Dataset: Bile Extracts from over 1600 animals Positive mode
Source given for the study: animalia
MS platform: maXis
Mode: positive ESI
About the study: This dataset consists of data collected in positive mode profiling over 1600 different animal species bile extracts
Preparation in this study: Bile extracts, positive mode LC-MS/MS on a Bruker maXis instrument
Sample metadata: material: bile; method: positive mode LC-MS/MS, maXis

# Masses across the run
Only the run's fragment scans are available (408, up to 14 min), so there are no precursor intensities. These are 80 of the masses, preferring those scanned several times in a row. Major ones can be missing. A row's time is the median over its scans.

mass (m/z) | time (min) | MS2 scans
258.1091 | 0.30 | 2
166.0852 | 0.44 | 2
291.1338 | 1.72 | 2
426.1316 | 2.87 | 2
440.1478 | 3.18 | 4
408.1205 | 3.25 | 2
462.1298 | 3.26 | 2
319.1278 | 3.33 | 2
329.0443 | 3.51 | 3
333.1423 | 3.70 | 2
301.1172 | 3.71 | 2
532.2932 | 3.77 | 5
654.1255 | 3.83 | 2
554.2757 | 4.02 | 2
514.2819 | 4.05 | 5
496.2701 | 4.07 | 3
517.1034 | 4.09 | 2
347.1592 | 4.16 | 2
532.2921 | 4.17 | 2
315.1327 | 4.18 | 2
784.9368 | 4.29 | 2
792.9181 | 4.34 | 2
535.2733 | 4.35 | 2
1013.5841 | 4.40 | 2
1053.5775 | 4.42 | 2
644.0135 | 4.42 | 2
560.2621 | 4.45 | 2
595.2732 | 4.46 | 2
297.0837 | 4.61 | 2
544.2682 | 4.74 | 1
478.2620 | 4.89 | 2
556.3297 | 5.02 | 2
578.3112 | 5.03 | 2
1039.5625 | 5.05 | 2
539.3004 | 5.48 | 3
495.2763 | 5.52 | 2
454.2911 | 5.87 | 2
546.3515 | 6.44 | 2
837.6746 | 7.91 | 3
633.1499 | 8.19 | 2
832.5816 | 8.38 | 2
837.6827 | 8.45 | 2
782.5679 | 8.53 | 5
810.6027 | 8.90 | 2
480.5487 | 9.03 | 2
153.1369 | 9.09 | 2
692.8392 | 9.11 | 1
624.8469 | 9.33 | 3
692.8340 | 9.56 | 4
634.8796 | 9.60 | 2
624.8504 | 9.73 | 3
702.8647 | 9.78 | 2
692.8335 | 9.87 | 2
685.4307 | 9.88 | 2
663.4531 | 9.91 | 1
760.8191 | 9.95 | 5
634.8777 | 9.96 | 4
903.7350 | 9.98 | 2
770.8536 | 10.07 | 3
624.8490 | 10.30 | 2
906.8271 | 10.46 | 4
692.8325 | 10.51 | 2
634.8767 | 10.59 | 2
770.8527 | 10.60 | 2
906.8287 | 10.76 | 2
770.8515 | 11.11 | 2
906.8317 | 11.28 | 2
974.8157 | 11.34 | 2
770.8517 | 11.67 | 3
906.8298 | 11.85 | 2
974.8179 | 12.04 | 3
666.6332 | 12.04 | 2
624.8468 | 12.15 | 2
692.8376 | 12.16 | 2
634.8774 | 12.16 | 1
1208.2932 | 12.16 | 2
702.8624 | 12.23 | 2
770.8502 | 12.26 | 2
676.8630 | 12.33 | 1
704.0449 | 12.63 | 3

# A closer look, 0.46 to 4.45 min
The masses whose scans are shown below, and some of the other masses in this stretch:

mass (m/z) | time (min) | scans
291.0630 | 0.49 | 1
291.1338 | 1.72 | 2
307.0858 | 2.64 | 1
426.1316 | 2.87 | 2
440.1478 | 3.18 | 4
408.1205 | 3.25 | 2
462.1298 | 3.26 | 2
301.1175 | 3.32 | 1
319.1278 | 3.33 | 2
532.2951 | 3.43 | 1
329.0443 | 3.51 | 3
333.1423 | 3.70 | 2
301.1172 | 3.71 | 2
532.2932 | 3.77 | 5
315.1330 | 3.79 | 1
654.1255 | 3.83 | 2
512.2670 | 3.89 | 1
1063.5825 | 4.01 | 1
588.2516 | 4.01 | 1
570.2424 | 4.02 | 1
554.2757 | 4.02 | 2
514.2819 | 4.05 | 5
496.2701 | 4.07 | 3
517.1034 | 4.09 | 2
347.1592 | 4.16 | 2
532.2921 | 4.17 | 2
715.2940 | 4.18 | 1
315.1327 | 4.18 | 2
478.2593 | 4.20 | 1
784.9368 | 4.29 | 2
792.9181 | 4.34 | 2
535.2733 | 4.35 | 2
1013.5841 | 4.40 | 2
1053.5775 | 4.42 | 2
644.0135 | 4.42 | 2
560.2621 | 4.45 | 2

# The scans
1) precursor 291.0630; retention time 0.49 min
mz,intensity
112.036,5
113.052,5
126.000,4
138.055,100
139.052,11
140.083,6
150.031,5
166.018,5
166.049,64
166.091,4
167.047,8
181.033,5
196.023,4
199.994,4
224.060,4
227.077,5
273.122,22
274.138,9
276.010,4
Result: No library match. Tentative formulas, best first: C10H15N2O6S+, score 0.11.

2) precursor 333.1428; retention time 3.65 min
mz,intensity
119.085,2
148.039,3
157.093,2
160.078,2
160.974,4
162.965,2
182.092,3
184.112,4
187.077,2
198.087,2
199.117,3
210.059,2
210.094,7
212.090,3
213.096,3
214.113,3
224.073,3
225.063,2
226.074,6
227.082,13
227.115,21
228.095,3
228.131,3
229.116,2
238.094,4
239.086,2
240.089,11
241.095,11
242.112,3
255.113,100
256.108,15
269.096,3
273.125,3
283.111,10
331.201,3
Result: Likely formula C17H20N2O5 ([M+H]+, ion C17H21N2O5+).
Assigned peaks:
- m/z 227.082 C13H11N2O2+
- m/z 241.095 C14H13N2O2+ (loss of C3H8O3)
- m/z 255.113 C15H15N2O2+ (loss of C2H6O3)

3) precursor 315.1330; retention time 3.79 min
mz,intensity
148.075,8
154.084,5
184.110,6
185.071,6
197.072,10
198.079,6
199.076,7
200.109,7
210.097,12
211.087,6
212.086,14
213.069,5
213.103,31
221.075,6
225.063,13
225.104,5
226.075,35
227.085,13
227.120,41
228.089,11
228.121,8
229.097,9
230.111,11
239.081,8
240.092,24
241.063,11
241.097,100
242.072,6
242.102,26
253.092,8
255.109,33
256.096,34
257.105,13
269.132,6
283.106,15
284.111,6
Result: Likely formula C17H18N2O4 ([M+H]+, ion C17H19N2O4+).
Assigned peaks:
- m/z 148.075 C9H10NO+
- m/z 185.071 C11H9N2O+
- m/z 197.072 C12H9N2O+
- m/z 199.076 C13H11O2+
- m/z 211.087 C13H11N2O+
- m/z 213.103 C13H13N2O+
- m/z 225.063 C13H9N2O2+ (loss of C4H10O2)
- m/z 229.097 C13H13N2O2+ (loss of C4H6O2)
- m/z 239.081 C14H11N2O2+ (loss of C3H8O2)
- m/z 241.097 C14H13N2O2+ (loss of C3H6O2)
- m/z 256.096 C15H14NO3+ (loss of C2H5NO)
- m/z 283.106 C16H15N2O3+ (loss of CH4O)

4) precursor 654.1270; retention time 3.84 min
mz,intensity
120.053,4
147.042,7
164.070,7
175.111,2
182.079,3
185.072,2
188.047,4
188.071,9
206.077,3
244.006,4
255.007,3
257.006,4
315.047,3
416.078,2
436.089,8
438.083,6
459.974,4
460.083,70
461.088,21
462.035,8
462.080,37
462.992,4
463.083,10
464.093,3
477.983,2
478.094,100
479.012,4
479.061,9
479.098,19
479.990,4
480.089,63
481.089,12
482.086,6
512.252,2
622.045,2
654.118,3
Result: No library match. Tentative formulas, best first: C27H28NO18+, score 0.39. Precursor loses C6H8O6 to 478.094.

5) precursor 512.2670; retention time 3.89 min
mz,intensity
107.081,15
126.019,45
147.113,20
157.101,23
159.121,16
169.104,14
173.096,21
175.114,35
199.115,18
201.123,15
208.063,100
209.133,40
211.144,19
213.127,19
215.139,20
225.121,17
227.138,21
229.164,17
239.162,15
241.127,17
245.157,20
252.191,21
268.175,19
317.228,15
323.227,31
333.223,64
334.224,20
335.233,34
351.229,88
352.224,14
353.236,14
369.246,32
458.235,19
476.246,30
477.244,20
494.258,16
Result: Likely formula C26H41NO7S ([M+H]+, ion C26H42NO7S+). Likely class: Steroids and steroid derivatives.
Assigned peaks:
- m/z 126.019 C5H4NO3+
- m/z 157.101 C12H13+
- m/z 159.121 C9H19S+
- m/z 169.104 C10H17S+
- m/z 173.096 C12H13O+
- m/z 175.114 C9H19OS+
- m/z 199.115 C11H19OS+
- m/z 208.063 C7H14NO4S+
- m/z 213.127 C15H17O+
- m/z 229.164 C13H25OS+
- m/z 239.162 C14H23O3+
- m/z 245.157 C13H25O2S+
- m/z 335.233 C24H31O+
- m/z 351.229 C24H31O2+
- m/z 353.236 C17H37O5S+
- m/z 369.246 C21H37O3S+
- m/z 458.235 C26H36NO4S+ (loss of 3 H2O)
- m/z 476.246 C26H38NO5S+ (loss of 2 H2O)
- m/z 494.258 C26H40NO6S+ (loss of H2O)

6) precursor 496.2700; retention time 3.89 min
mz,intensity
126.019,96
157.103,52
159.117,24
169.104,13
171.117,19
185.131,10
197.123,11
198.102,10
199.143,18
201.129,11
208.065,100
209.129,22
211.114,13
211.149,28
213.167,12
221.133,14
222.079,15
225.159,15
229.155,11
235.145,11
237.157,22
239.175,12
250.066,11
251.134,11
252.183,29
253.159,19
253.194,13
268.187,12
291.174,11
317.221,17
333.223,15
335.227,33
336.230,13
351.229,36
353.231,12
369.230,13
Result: Ion formula C26H42NO6S+; adduct and structure open. Likely class: Steroids and steroid derivatives. A better scan would help confirm this.
Assigned peaks:
- m/z 126.019 C5H4NO3+
- m/z 159.117 C12H15+
- m/z 169.104 C10H17S+
- m/z 171.117 C13H15+
- m/z 185.131 C14H17+
- m/z 208.065 C7H14NO4S+
- m/z 211.114 C12H19OS+
- m/z 211.149 C16H19+
- m/z 213.167 C13H25S+
- m/z 221.133 C17H17+
- m/z 222.079 C8H16NO4S+
- m/z 253.159 C18H21O+
- m/z 253.194 C19H25+
- m/z 351.229 C24H31O2+

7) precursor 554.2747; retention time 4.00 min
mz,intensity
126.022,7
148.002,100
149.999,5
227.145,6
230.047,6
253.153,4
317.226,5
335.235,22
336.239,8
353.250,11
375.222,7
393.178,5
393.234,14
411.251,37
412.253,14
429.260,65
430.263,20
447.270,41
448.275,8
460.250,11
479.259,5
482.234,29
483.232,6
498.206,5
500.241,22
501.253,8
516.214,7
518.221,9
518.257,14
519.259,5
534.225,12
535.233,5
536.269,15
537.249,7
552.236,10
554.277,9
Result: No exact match. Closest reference: a known compound, CC(CCC(=O)NCCS(=O)(=O)O)C1C(O)CC2C3C(O)CC4CC(O)CCC4(C)C3CCC21C ([M+Na]+ 538.2809), shifted by +15.9949 (+O). 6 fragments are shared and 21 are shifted. Ion C26H45NNaO8S+, neutral C26H45NO8S. The scaffold is a hypothesis.
Assigned peaks:
- m/z 126.022 C2H8NO3S+
- m/z 149.999 C5H5NNaOS+
- m/z 429.260 C24H38NaO5+
- m/z 479.259 C24H40NaO8+ (loss of C2H5NS)
- m/z 536.269 C26H43NNaO7S+ (loss of H2O)
- m/z 537.249 C26H42NaO8S+ (loss of NH3)
- m/z 554.277 precursor

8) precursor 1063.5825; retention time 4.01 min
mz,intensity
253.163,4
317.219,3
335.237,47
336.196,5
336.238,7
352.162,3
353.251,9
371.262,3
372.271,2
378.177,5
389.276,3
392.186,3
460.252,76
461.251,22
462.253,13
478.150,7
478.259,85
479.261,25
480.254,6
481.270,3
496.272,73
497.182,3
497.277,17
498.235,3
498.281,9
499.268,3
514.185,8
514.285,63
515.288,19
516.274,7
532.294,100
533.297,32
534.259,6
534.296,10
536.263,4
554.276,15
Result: Comes out with scan 7, and the two masses fit one molecule, C26H45NO8S, as [M+Na]+ there and [2M+H]+ here. That would make the ion C52H91N2O16S2+.

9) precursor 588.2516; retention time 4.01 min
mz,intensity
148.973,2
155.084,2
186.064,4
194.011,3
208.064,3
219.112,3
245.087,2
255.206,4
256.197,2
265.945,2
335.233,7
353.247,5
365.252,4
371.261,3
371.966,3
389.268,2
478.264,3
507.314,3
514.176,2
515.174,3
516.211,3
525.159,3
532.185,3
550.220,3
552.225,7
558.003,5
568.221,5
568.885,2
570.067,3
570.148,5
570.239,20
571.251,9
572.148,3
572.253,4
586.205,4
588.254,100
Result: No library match. No confident formula. Precursor loses H2O to 570.239.

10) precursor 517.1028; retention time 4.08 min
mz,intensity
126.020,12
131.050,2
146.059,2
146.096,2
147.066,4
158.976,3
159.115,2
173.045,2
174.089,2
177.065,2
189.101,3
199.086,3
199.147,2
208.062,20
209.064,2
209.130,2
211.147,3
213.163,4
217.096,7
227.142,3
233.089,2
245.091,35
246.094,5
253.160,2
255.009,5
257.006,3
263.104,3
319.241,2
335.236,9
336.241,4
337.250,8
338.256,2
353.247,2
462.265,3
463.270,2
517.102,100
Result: [M+H]+ of C24H22Cl2N4O5; best candidate, uncertain: O=C1NCCN(c2ccc(OCC3COC(Cn4ccnc4)(c4ccc(Cl)cc4Cl)O3)cc2)C1=O.
Assigned peaks:
- m/z 131.050 C9H7O+
- m/z 146.059 C9H8NO+
- m/z 146.096 C10H12N+
- m/z 158.976 C7H5Cl2+
- m/z 177.065 C9H9N2O2+
- m/z 189.101 C11H13N2O+
- m/z 199.147 C15H19+
- m/z 208.062 C10H11ClN3+
- m/z 211.147 C16H19+
- m/z 213.163 C16H21+
- m/z 217.096 C12H13N2O2+
- m/z 227.142 C16H19O+
- m/z 233.089 C7H13N4O5+
- m/z 253.160 C18H21O+
- m/z 257.006 C8H6ClN4O4+
- m/z 517.102 precursor
Candidates for C24H22Cl2N4O5 [M+H]+, with the chance of each:
- O=C1NCCN(c2ccc(OCC3COC(Cn4ccnc4)(c4ccc(Cl)cc4Cl)O3)cc2)C1=O 0.65
- not listed 0.35

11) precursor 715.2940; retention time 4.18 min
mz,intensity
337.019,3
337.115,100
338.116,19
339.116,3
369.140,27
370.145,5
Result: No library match. Tentative formulas, best first: C37H47O14+, score 0.20.

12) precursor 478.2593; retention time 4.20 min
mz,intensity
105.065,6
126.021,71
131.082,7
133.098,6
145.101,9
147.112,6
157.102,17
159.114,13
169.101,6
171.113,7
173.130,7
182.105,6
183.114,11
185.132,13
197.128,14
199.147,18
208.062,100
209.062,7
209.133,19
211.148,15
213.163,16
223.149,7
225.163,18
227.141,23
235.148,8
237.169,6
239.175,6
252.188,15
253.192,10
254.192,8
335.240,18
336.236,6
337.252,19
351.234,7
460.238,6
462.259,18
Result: Best ion formula, uncertain: C26H40NO5S+. May be an in-source fragment.
Assigned peaks:
- m/z 126.021 C2H8NO3S+
- m/z 145.101 C11H13+
- m/z 157.102 C12H13+
- m/z 169.101 C13H13+
- m/z 185.132 C14H17+
- m/z 199.147 C15H19+
- m/z 208.062 C7H14NO4S+
- m/z 209.062 C11H13O2S+
- m/z 209.133 C16H17+
- m/z 211.148 C16H19+
- m/z 213.163 C16H21+
- m/z 225.163 C17H21+
- m/z 227.141 C16H19O+
- m/z 235.148 C18H19+
- m/z 335.240 C21H35OS+
- m/z 336.236 C20H34NOS+
- m/z 337.252 C24H33O+

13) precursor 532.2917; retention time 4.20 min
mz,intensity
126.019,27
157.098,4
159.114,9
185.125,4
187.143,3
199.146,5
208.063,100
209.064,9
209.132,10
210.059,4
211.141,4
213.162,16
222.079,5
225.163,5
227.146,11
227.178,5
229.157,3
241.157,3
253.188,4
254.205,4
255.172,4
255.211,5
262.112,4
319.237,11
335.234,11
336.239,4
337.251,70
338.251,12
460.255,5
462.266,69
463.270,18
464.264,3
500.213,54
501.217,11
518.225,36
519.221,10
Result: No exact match. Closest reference: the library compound, CC(CCC(=O)NCCS(=O)(=O)O)C1C(O)CC2C3C(O)CC4CC(O)CCC4(C)C3CCC21C ([M+H]+ 516.2990), shifted by +15.9949 (+O). (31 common, 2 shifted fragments) Ion C26H46NO8S+, neutral C26H45NO8S. Most simply an extra oxygen (hydroxylated or oxidized form), position undetermined. The formula is firmer than the structure.
Assigned peaks:
- m/z 126.019 C5H4NO3+
- m/z 208.063 C7H14NO4S+
- m/z 209.132 C16H17+
- m/z 213.162 C16H21+
- m/z 222.079 C8H16NO4S+
- m/z 225.163 C17H21+
- m/z 227.146 C13H23OS+
- m/z 227.178 C17H23+
- m/z 229.157 C16H21O+
- m/z 241.157 C17H21O+
- m/z 255.172 C18H23O+
- m/z 255.211 C19H27+
- m/z 262.112 C11H20NO4S+
- m/z 335.234 C24H31O+
- m/z 337.251 C24H33O+

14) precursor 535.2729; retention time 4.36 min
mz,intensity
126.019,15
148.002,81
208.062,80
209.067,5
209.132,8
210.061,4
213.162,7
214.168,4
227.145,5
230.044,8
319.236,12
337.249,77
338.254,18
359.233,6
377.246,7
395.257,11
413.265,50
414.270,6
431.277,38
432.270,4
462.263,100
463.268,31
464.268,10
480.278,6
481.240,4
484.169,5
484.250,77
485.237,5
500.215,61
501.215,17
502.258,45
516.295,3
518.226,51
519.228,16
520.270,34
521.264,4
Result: Best ion formula, uncertain: C27H44NaO7S+. This ion alone may not settle the call.

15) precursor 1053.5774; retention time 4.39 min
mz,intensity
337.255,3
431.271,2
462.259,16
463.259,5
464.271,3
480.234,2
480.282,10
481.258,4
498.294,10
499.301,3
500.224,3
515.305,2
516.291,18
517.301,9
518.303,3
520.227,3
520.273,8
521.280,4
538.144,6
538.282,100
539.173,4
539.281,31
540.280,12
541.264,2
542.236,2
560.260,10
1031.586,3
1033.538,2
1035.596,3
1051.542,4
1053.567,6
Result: Ion formula C52H90N2NaO14S2+; adduct and structure open. Some main peaks are unassigned, so the spectrum may be mixed.

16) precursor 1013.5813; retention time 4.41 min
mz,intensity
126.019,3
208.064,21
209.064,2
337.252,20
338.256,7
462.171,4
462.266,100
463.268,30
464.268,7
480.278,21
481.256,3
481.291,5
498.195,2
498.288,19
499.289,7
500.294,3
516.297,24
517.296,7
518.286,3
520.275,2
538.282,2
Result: Best ion formula, uncertain: C52H89N2O13S2+. This ion alone may not settle the call.
Assigned peaks:
- m/z 208.064 C7H14NO4S+

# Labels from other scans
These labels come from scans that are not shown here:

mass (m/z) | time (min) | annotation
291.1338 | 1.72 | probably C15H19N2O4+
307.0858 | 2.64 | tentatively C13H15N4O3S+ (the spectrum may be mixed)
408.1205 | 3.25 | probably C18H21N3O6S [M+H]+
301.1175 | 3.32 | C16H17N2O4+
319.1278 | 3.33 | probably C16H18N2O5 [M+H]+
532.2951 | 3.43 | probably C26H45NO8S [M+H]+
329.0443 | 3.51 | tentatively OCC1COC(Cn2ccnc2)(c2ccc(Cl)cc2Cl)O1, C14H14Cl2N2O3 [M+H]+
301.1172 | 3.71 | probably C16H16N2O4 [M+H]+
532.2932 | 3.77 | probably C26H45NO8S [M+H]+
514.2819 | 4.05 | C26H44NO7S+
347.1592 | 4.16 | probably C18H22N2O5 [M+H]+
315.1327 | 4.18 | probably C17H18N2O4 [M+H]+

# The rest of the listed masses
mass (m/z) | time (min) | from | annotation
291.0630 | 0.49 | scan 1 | unlabelled
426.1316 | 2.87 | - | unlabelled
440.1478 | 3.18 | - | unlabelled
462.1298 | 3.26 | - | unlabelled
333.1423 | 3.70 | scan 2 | probably C17H20N2O5 [M+H]+
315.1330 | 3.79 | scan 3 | probably C17H18N2O4 [M+H]+
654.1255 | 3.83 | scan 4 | unlabelled
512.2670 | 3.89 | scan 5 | probably C26H41NO7S [M+H]+
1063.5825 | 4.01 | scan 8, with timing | probably [2M+H]+ of the molecule that gives 554.2757 (C26H45NO8S)
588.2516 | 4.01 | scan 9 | unlabelled
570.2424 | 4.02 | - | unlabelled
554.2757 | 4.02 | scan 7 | probably C26H45NO8S [M+Na]+
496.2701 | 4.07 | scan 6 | probably C26H42NO6S+
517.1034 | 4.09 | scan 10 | tentatively O=C1NCCN(c2ccc(OCC3COC(Cn4ccnc4)(c4ccc(Cl)cc4Cl)O3)cc2)C1=O, C24H22Cl2N4O5 [M+H]+
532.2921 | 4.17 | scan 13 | probably C26H45NO8S [M+H]+
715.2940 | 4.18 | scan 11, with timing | probably [2M+Na]+ of the molecule that gives 347.1592 (C18H22N2O5)
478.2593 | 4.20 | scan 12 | tentatively C26H40NO5S+
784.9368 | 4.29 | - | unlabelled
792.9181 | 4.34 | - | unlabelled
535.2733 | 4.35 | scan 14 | tentatively C27H44NaO7S+
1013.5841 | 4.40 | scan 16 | tentatively C52H89N2O13S2+
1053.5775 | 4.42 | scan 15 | probably C52H90N2NaO14S2+ (the spectrum may be mixed)
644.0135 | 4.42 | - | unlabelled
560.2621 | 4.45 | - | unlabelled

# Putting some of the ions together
- At 4.02 min, 2 masses probably come from one molecule, C26H45NO8S: 554.2757 [M+Na]+ and 1063.5825 [2M+H]+.
- At 4.16 min, 2 masses probably come from one molecule, C18H22N2O5: 347.1592 [M+H]+ and 715.2940 [2M+Na]+.